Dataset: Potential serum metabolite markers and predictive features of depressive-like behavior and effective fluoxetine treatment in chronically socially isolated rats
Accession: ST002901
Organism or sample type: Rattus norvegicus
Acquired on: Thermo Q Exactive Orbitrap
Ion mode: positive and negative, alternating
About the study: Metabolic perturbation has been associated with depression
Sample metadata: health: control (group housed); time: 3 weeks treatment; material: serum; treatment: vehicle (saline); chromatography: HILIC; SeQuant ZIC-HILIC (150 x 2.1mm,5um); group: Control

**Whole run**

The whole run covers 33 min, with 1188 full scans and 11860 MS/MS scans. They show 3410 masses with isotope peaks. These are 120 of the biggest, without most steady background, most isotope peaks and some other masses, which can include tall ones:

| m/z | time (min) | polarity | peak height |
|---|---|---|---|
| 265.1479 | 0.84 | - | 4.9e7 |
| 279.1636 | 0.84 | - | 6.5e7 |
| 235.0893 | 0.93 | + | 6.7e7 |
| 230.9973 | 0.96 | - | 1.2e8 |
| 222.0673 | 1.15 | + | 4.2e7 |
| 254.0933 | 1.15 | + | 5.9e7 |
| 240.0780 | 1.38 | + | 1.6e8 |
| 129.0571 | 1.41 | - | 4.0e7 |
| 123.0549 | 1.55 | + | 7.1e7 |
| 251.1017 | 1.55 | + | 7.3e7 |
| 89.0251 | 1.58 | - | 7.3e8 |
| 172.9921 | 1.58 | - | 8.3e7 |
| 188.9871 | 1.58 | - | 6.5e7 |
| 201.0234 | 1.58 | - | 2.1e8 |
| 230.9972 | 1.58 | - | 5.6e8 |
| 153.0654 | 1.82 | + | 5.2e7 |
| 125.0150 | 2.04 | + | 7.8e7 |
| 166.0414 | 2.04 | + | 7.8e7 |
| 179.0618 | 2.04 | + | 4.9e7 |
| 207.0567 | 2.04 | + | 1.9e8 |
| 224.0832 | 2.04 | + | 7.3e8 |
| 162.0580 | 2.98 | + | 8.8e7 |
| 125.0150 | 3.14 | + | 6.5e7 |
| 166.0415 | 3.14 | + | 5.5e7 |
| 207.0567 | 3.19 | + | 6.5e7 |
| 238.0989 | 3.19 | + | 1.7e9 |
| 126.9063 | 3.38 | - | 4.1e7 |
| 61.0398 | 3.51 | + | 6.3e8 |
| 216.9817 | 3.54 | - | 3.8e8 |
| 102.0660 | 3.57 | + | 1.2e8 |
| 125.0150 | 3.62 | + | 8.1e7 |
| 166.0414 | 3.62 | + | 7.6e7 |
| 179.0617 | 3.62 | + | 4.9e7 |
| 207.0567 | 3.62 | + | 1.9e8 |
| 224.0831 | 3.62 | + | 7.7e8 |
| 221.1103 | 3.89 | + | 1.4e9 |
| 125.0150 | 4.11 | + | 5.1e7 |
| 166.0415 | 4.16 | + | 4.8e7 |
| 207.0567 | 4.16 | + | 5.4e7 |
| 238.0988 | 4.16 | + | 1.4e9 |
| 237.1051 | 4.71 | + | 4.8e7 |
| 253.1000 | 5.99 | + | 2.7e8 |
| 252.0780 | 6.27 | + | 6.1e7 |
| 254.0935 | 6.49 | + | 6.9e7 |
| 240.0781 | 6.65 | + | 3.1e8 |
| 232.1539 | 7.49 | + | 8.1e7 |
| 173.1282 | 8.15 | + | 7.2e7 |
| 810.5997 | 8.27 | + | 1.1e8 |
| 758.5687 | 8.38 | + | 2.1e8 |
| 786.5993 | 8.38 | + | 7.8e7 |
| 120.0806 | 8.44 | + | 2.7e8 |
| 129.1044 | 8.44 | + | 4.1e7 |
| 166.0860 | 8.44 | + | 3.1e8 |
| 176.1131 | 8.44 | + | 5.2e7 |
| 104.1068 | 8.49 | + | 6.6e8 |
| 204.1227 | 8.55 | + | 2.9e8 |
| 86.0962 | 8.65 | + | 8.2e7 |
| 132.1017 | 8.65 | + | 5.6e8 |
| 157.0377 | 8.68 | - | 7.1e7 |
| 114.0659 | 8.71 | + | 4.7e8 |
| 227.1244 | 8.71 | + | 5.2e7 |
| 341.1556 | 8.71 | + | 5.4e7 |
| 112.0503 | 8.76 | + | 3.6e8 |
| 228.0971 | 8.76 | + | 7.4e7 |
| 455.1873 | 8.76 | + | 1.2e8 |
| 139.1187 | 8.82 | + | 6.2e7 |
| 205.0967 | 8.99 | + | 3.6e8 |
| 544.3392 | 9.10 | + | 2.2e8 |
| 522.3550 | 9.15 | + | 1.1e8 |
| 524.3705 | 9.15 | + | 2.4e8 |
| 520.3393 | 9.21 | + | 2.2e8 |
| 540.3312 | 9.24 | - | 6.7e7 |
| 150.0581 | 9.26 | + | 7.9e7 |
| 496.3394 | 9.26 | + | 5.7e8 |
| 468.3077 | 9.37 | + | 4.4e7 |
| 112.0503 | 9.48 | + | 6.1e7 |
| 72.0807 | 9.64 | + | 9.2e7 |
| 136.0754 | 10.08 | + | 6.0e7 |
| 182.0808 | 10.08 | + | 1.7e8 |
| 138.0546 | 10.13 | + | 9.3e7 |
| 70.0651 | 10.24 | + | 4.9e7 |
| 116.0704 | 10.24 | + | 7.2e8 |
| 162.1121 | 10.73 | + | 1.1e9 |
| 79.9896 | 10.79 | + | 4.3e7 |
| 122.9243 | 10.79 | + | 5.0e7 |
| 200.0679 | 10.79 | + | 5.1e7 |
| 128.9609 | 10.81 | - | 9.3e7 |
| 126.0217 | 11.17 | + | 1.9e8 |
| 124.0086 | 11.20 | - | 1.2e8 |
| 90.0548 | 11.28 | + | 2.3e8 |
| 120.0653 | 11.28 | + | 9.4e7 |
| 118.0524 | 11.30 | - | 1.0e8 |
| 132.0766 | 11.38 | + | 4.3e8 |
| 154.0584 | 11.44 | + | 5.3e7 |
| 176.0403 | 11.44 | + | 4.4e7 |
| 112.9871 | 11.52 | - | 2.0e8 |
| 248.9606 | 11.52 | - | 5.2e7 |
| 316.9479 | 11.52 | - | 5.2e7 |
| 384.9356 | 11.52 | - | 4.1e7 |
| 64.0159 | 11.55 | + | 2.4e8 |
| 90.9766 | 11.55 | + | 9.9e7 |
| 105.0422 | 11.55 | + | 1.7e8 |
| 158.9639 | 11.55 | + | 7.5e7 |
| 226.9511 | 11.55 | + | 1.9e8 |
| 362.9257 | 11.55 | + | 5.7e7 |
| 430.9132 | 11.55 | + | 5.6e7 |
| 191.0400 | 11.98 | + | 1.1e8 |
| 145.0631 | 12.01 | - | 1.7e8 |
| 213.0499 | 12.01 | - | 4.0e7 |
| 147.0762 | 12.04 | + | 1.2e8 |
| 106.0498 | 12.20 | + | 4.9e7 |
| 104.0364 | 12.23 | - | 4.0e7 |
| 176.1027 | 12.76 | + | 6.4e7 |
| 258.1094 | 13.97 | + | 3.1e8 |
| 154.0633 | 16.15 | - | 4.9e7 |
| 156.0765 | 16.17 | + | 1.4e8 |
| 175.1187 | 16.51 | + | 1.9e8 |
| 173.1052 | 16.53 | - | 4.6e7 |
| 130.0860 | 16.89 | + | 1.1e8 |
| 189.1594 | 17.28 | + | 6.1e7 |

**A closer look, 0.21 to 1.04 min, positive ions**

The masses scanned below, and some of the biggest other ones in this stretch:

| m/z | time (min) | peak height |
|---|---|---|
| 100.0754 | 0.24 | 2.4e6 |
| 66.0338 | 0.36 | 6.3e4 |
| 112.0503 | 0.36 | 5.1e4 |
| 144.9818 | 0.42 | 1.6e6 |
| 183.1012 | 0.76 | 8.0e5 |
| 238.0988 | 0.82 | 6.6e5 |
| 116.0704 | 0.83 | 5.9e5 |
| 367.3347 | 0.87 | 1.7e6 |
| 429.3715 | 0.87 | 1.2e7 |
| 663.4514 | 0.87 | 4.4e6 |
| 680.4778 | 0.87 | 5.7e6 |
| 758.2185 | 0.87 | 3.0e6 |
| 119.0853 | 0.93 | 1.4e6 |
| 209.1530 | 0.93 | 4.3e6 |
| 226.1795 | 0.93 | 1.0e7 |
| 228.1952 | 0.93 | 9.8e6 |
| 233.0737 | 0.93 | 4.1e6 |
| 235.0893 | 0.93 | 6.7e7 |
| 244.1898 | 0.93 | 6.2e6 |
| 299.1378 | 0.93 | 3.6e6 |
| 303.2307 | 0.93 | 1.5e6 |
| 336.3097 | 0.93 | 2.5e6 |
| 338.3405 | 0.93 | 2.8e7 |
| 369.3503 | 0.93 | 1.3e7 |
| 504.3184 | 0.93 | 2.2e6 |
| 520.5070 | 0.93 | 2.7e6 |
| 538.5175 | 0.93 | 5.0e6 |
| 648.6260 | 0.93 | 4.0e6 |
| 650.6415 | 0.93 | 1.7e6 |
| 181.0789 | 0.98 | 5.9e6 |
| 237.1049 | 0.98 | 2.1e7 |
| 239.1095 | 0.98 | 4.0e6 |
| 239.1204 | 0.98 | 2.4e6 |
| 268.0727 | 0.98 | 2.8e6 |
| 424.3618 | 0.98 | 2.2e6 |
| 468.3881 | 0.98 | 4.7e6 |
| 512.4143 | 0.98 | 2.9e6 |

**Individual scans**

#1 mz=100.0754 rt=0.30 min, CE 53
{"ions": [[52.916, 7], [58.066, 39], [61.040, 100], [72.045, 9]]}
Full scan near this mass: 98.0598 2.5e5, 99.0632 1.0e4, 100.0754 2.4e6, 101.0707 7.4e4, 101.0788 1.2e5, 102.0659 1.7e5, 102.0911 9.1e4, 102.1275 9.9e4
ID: Ion formula probably C5H10NO+. Some main peaks are unassigned, so the spectrum may be mixed.

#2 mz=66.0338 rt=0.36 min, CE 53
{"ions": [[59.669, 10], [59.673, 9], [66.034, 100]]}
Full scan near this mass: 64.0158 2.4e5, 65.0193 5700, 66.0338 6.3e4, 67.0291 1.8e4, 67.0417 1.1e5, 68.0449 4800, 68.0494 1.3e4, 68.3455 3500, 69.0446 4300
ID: Ion formula probably C4H4N+. Another ion of the same compound would help confirm this.

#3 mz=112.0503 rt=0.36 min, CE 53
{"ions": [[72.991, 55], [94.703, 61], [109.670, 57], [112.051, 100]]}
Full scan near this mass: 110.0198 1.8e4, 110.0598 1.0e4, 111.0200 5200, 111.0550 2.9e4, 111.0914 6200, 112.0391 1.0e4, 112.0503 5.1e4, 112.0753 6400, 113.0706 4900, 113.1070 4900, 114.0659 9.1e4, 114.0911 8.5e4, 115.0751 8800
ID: Ion formula probably C4H6N3O+. Another ion of the same compound would help confirm this. Some main peaks are unassigned, so the spectrum may be mixed.

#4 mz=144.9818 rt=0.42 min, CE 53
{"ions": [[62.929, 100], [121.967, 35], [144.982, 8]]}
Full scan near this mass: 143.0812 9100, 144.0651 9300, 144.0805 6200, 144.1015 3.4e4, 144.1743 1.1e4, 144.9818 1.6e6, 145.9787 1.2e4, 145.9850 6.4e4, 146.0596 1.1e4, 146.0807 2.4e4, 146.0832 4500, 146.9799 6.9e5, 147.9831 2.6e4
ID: Reads as inorganic or metal-containing ion.

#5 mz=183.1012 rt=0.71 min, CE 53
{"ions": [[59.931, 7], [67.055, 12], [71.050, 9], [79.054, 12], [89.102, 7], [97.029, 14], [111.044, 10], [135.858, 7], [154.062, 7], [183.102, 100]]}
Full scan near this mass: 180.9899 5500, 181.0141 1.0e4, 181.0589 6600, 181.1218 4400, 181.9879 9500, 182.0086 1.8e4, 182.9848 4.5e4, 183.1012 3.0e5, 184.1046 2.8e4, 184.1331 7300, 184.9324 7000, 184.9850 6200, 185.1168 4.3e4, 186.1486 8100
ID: C10H15O3+; most likely C10H14O3 as [M+H]+. No structure assigned.
Chance of each structure for C10H14O3 [M+H]+: Isogermicidin B, CCCc1cc(O)c(CC)c(=O)o1 (17%) | 4-hydroxy-3,6-dimethyl-5-propylpyran-2-one, CCCc1c(C)oc(=O)c(C)c1O (5%) | other (78%)
Peak assignments: 67.055: C5H7+ | 71.050: C4H7O+ | 79.054: C6H7+ | 97.029: C5H5O2+ (loss of C5H10O) | 111.044: C6H7O2+ (loss of C4H8O) | 154.062: C8H10O3+• | 183.102: C10H15O3+ precursor

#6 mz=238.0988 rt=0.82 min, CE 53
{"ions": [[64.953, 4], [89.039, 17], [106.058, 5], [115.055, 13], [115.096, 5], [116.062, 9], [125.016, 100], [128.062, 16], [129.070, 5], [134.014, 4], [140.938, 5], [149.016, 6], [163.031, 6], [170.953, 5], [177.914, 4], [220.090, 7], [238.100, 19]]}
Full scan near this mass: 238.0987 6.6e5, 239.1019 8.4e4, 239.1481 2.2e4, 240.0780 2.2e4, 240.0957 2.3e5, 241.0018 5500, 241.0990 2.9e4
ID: Ion formula C13H17ClNO+; adduct and structure open. Class: Benzene and substituted derivatives.
Peak assignments: 89.039: C7H5+ | 115.055: C9H7+ | 125.016: C7H6Cl+ | 128.062: C10H8+• | 129.070: C10H9+ | 149.016: C9H6Cl+ (loss of C4H11NO) | 163.031: C10H8Cl+ (loss of C3H9NO) | 220.090: C13H15ClN+ (loss of H2O) | 238.100: C13H17ClNO+ precursor

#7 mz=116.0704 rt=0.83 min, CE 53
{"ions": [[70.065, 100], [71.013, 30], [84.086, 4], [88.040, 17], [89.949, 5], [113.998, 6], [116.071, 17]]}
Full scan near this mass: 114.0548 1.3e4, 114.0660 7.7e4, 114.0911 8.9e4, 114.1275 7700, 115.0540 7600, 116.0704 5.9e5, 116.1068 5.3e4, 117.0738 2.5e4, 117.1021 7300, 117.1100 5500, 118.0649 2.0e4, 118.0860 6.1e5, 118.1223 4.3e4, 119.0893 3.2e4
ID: C5H10NO2+; most likely C5H9NO2 as [M+H]+. No structure assigned. Class: Carboxylic acids and derivatives.
Chance of each structure for C5H9NO2 [M+H]+: Proline, O=C(O)C1CCCN1 (41%) | other (59%)
Peak assignments: 70.065: C4H8N+ (loss of CH2O2) | 71.013: C3H3O2+ (loss of C2H7N) | 88.040: C3H6NO2+ (loss of C2H4) | 116.071: C5H10NO2+ precursor

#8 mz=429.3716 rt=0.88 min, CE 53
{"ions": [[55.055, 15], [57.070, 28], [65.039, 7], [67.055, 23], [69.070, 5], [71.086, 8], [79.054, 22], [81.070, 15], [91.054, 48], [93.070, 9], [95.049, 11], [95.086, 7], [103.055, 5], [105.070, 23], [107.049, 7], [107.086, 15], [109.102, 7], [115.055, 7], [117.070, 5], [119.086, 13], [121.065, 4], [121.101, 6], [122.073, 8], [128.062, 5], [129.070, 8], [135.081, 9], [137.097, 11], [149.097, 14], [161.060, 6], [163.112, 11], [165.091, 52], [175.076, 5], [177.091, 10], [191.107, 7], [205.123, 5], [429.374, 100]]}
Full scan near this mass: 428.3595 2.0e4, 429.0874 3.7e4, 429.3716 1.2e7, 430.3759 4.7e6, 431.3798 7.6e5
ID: Ion formula C29H49O2+; adduct and structure open.
Peak assignments: 55.055: C4H7+ | 57.070: C4H9+ | 65.039: C5H5+ | 67.055: C5H7+ | 69.070: C5H9+ | 71.086: C5H11+ | 79.054: C6H7+ | 81.070: C6H9+ | 91.054: C7H7+ | 93.070: C7H9+ | 95.049: C6H7O+ | 95.086: C7H11+ | 103.055: C8H7+ | 105.070: C8H9+ | 107.049: C7H7O+ | 107.086: C8H11+ | 109.102: C8H13+ | 115.055: C9H7+ | 117.070: C9H9+ | 119.086: C9H11+ | 121.065: C8H9O+ | 121.101: C9H13+ | 122.073: C8H10O+• | 129.070: C10H9+ | 135.081: C9H11O+ | 137.097: C9H13O+ | 149.097: C10H13O+ | 161.060: C10H9O2+ | 163.112: C11H15O+ | 165.091: C10H13O2+ | 175.076: C11H11O2+ | 177.091: C11H13O2+ | 191.107: C12H15O2+ | 205.123: C13H17O2+ | 429.374: C29H49O2+ precursor

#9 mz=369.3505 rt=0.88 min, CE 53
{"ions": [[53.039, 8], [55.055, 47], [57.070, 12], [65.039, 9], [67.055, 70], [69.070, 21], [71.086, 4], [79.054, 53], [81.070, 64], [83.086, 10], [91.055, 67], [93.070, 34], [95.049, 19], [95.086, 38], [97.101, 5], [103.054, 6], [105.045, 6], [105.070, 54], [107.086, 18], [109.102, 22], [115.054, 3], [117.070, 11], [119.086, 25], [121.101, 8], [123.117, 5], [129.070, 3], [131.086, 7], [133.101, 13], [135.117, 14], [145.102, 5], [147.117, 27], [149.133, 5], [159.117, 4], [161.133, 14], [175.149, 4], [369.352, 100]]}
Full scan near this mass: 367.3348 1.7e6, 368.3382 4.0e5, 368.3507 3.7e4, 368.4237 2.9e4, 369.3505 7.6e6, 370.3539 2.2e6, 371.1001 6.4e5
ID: Ion formula C27H45+; adduct and structure open.
Peak assignments: 53.039: C4H5+ | 55.055: C4H7+ | 57.070: C4H9+ | 65.039: C5H5+ | 67.055: C5H7+ | 69.070: C5H9+ | 71.086: C5H11+ | 79.054: C6H7+ | 81.070: C6H9+ | 83.086: C6H11+ | 91.055: C7H7+ | 93.070: C7H9+ | 95.086: C7H11+ | 97.101: C7H13+ | 103.054: C8H7+ | 105.070: C8H9+ | 107.086: C8H11+ | 109.102: C8H13+ | 115.054: C9H7+ | 117.070: C9H9+ | 119.086: C9H11+ | 121.101: C9H13+ | 123.117: C9H15+ | 129.070: C10H9+ | 131.086: C10H11+ | 133.101: C10H13+ | 135.117: C10H15+ | 145.102: C11H13+ | 147.117: C11H15+ | 149.133: C11H17+ | 159.117: C12H15+ | 161.133: C12H17+ | 175.149: C13H19+ | 369.352: C27H45+ precursor

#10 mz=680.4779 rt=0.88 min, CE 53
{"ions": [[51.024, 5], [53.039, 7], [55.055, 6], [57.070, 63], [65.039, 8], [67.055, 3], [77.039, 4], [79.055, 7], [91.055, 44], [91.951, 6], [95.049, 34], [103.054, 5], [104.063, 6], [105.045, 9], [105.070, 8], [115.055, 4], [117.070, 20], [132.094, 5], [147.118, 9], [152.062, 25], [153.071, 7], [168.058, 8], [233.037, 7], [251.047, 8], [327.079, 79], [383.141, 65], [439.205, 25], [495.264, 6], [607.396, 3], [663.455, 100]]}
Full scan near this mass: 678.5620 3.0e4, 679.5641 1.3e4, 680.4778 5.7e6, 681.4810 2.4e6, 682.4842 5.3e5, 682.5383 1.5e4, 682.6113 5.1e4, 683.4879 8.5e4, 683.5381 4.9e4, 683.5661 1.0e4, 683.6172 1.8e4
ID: Ion formula C42H67NO4P+; adduct and structure open. Class: Organic phosphoric acids and derivatives.
Peak assignments: 51.024: C4H3+ | 53.039: C4H5+ | 55.055: C4H7+ | 57.070: C4H9+ | 65.039: C5H5+ | 77.039: C6H5+ | 79.055: C6H7+ | 91.055: C7H7+ | 95.049: C6H7O+ | 103.054: C8H7+ | 105.070: C8H9+ | 117.070: C9H9+ | 147.118: C11H15+ | 153.071: C12H9+ | 233.037: C12H10O3P+ | 251.047: C12H12O4P+ | 327.079: C18H16O4P+ | 383.141: C22H24O4P+ | 439.205: C26H32O4P+ | 663.455: C42H64O4P+ (loss of NH3)

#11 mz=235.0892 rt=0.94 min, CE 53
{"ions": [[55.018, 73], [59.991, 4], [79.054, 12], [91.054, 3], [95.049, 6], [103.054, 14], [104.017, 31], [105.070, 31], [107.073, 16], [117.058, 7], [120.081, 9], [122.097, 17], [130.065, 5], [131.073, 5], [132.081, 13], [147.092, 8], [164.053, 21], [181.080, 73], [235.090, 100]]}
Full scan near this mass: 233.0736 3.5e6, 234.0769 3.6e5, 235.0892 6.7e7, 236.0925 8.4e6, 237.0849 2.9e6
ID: C12H15N2OS+; most likely C12H14N2OS as [M+H]+. No structure assigned. Class: Benzene and substituted derivatives.
Chance of each structure for C12H14N2OS [M+H]+: 2-(2,6-dimethylphenyl)imino-1,3-thiazinan-4-one, Cc1cccc(C)c1N=C1NC(=O)CCS1 (49%) | 2-(2,4-dimethylphenyl)imino-1,3-thiazinan-4-one, Cc1ccc(N=C2NC(=O)CCS2)c(C)c1 (13%) | other (38%)
Peak assignments: 55.018: C3H3O+ | 59.991: CH2NS+ | 79.054: C6H7+ | 91.054: C7H7+ | 95.049: C6H7O+ | 103.054: C8H7+ | 104.017: C3H6NOS+ | 105.070: C8H9+ | 107.073: C7H9N+• | 120.081: C8H10N+ | 122.097: C8H12N+ | 130.065: C9H8N+ | 132.081: C9H10N+ | 147.092: C9H11N2+ (loss of C3H4OS) | 164.053: C9H10NS+ (loss of C3H5NO) | 181.080: C9H13N2S+ (loss of C3H2O) | 235.090: C12H15N2OS+ precursor

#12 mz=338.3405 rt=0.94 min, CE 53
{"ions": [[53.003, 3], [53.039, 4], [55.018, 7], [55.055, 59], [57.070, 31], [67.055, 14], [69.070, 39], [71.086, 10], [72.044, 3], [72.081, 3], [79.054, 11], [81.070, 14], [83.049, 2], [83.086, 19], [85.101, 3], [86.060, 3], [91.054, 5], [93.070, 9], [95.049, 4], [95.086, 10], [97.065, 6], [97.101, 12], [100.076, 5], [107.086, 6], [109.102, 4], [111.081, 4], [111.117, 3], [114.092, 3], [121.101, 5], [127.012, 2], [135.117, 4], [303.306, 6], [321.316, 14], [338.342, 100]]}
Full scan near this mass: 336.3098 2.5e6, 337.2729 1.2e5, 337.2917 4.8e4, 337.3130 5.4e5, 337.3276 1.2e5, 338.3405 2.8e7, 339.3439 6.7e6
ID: Level 3: C22H43NO | [M+H]+ | FA 22:1 amide or isomer. The chain is known only by its carbons and double bonds. Belongs to fatty acid amide.
Peak assignments: 55.055: C4H7+ | 57.070: C4H9+ | 67.055: C5H7+ | 69.070: C5H9+ | 71.086: C5H11+ | 79.054: C6H7+ | 81.070: C6H9+ | 83.086: C6H11+ | 85.101: C6H13+ | 86.060: C4H8NO+ | 93.070: C7H9+ | 95.086: C7H11+ | 97.065: C6H9O+ | 97.101: C7H13+ | 100.076: C5H10NO+ | 107.086: C8H11+ | 109.102: C8H13+ | 111.081: C7H11O+ | 111.117: C8H15+ | 114.092: C6H12NO+ | 121.101: C9H13+ | 135.117: C10H15+ | 303.306: C22H39+ (loss of H2O + NH3) | 321.316: C22H41O+ (loss of NH3) | 338.342: C22H44NO+ precursor

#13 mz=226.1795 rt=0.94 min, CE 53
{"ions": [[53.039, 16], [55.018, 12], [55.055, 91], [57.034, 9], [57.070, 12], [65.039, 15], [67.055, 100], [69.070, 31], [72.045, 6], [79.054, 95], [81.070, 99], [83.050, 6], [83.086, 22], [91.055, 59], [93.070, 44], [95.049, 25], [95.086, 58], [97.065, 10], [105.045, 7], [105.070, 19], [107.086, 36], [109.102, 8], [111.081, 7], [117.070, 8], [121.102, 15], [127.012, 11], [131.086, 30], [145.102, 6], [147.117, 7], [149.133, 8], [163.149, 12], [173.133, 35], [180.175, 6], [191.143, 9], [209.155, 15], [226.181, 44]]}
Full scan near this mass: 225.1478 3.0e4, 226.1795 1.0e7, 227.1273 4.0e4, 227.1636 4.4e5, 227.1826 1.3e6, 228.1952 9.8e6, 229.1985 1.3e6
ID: Ion formula C13H24NO2+; adduct and structure open.
Peak assignments: 53.039: C4H5+ | 55.018: C3H3O+ | 55.055: C4H7+ | 57.034: C3H5O+ | 57.070: C4H9+ | 65.039: C5H5+ | 67.055: C5H7+ | 69.070: C5H9+ | 72.045: C3H6NO+ | 79.054: C6H7+ | 81.070: C6H9+ | 83.050: C5H7O+ | 83.086: C6H11+ | 91.055: C7H7+ | 93.070: C7H9+ | 95.049: C6H7O+ | 95.086: C7H11+ | 97.065: C6H9O+ | 105.070: C8H9+ | 107.086: C8H11+ | 109.102: C8H13+ | 111.081: C7H11O+ | 117.070: C9H9+ | 121.102: C9H13+ | 131.086: C10H11+ | 145.102: C11H13+ | 147.117: C11H15+ | 149.133: C11H17+ (loss of C2H7NO2) | 163.149: C12H19+ (loss of CH5NO2) | 173.133: C13H17+ (loss of 2 H2O + NH3) | 180.175: C12H22N+ (loss of CH2O2) | 191.143: C13H19O+ (loss of H2O + NH3) | 209.155: C13H21O2+ (loss of NH3) | 226.181: C13H24NO2+ precursor

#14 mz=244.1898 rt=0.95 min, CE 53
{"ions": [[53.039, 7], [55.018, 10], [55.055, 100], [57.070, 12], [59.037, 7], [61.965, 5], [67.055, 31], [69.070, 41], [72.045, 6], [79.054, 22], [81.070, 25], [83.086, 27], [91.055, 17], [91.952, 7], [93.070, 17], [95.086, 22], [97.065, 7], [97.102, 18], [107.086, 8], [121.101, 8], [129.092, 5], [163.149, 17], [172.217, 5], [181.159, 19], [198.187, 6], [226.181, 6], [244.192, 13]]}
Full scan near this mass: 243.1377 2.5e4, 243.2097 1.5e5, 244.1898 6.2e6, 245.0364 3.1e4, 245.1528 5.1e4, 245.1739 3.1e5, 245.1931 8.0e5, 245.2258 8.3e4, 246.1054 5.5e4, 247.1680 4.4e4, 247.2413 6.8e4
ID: Ion formula C13H26NO3+; adduct and structure open.
Peak assignments: 53.039: C4H5+ | 55.018: C3H3O+ | 55.055: C4H7+ | 57.070: C4H9+ | 67.055: C5H7+ | 69.070: C5H9+ | 72.045: C3H6NO+ | 79.054: C6H7+ | 81.070: C6H9+ | 83.086: C6H11+ | 91.055: C7H7+ | 93.070: C7H9+ | 95.086: C7H11+ | 97.065: C6H9O+ | 97.102: C7H13+ | 107.086: C8H11+ | 121.101: C9H13+ | 129.092: C7H13O2+ | 163.149: C12H19+ | 181.159: C12H21O+ (loss of CH5NO2) | 226.181: C13H24NO2+ (loss of H2O) | 244.192: C13H26NO3+ precursor

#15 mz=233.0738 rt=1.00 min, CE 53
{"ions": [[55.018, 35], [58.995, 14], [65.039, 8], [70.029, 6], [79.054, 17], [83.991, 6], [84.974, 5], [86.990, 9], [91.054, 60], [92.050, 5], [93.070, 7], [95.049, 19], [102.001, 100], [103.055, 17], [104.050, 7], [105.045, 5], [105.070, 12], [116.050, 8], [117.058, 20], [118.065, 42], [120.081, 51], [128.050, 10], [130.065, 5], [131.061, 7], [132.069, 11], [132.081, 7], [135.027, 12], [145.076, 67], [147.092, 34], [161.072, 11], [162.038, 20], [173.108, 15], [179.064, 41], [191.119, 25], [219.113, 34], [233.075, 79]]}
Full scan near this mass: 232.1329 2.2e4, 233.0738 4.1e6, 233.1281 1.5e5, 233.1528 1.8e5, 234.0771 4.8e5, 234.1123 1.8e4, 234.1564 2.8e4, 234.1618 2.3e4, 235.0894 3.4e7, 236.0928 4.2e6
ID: Ion formula C12H13N2OS+; adduct and structure open. Another ion of the same compound would help confirm this.
Peak assignments: 55.018: C3H3O+ | 58.995: C2H3S+ | 65.039: C5H5+ | 70.029: C3H4NO+ | 79.054: C6H7+ | 83.991: C3H2NS+ | 84.974: C3HOS+ | 86.990: C3H3OS+ | 91.054: C7H7+ | 92.050: C6H6N+ | 93.070: C7H9+ | 95.049: C6H7O+ | 102.001: C3H4NOS+ | 103.055: C8H7+ | 104.050: C7H6N+ | 105.045: C6H5N2+ | 105.070: C8H9+ | 116.050: C8H6N+ | 117.058: C8H7N+• | 118.065: C8H8N+ | 120.081: C8H10N+ | 128.050: C9H6N+ | 130.065: C9H8N+ | 131.061: C8H7N2+ | 132.069: C8H8N2+• | 132.081: C9H10N+ | 135.027: C8H7S+ (loss of C4H6N2O) | 145.076: C9H9N2+ (loss of C3H4OS) | 147.092: C9H11N2+ (loss of C3H2OS) | 161.072: C9H9N2O+ (loss of C3H4S) | 162.038: C9H8NS+ (loss of C3H5NO) | 173.108: C11H13N2+ (loss of COS) | 179.064: C9H11N2S+ (loss of C3H2O) | 233.075: C12H13N2OS+ precursor

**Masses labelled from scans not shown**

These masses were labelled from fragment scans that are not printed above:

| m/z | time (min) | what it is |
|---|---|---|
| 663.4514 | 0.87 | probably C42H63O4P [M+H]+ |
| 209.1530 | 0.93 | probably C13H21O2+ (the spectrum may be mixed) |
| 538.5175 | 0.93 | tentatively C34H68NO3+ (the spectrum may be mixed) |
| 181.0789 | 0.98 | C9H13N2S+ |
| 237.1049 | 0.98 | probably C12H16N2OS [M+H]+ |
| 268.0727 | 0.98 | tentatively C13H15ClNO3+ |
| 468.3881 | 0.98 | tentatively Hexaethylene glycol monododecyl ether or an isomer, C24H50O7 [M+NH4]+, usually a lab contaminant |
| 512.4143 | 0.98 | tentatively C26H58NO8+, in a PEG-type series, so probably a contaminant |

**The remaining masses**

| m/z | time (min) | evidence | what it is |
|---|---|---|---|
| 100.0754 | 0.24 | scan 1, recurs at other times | tentatively C5H10NO+ (the spectrum may be mixed) (perhaps background, or a peak's tail) |
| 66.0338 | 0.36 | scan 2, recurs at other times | tentatively C4H4N+ (perhaps background, or a peak's tail) |
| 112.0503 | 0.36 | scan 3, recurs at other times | tentatively C4H6N3O+ (the spectrum may be mixed) (perhaps background, or a peak's tail) |
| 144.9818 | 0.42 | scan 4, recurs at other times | probably an inorganic or metal-containing ion (perhaps background, or a peak's tail) |
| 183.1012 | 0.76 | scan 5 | probably C10H14O3 [M+H]+ |
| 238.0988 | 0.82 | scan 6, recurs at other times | C13H17ClNO+ (perhaps background, or a peak's tail) |
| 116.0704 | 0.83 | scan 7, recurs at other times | probably C5H9NO2 [M+H]+ (perhaps background, or a peak's tail) |
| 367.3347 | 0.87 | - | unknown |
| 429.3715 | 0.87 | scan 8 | C29H49O2+ |
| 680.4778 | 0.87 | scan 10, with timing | probably [M+NH4]+ of the molecule that gives 663.4514 (C42H63O4P) |
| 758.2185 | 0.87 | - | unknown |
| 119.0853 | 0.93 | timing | probably an in-source fragment of the molecule that gives 369.3503 (C27H45+) |
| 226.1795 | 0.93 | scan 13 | C13H24NO2+ |
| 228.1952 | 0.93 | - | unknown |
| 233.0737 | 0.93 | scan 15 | probably C12H13N2OS+ |
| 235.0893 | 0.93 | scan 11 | probably C12H14N2OS [M+H]+ |
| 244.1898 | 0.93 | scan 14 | C13H26NO3+ |
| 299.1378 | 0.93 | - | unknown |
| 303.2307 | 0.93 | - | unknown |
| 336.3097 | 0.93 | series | likely a PEG-type polymer or detergent, in a series 44.026 Da apart in neutral mass |
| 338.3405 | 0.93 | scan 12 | tentatively FA 22:1 amide or an isomer, C22H43NO [M+H]+, usually a lab contaminant |
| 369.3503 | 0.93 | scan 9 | C27H45+ |
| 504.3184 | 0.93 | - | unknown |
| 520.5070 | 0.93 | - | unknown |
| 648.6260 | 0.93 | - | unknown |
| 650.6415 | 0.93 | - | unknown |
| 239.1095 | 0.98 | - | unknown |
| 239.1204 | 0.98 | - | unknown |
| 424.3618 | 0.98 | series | likely a PEG-type polymer or detergent, in a series 44.026 Da apart in neutral mass |

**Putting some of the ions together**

- At 0.87 min, 2 masses probably come from one molecule, C42H63O4P: 663.4514 [M+H]+ and 680.4778 [M+NH4]+.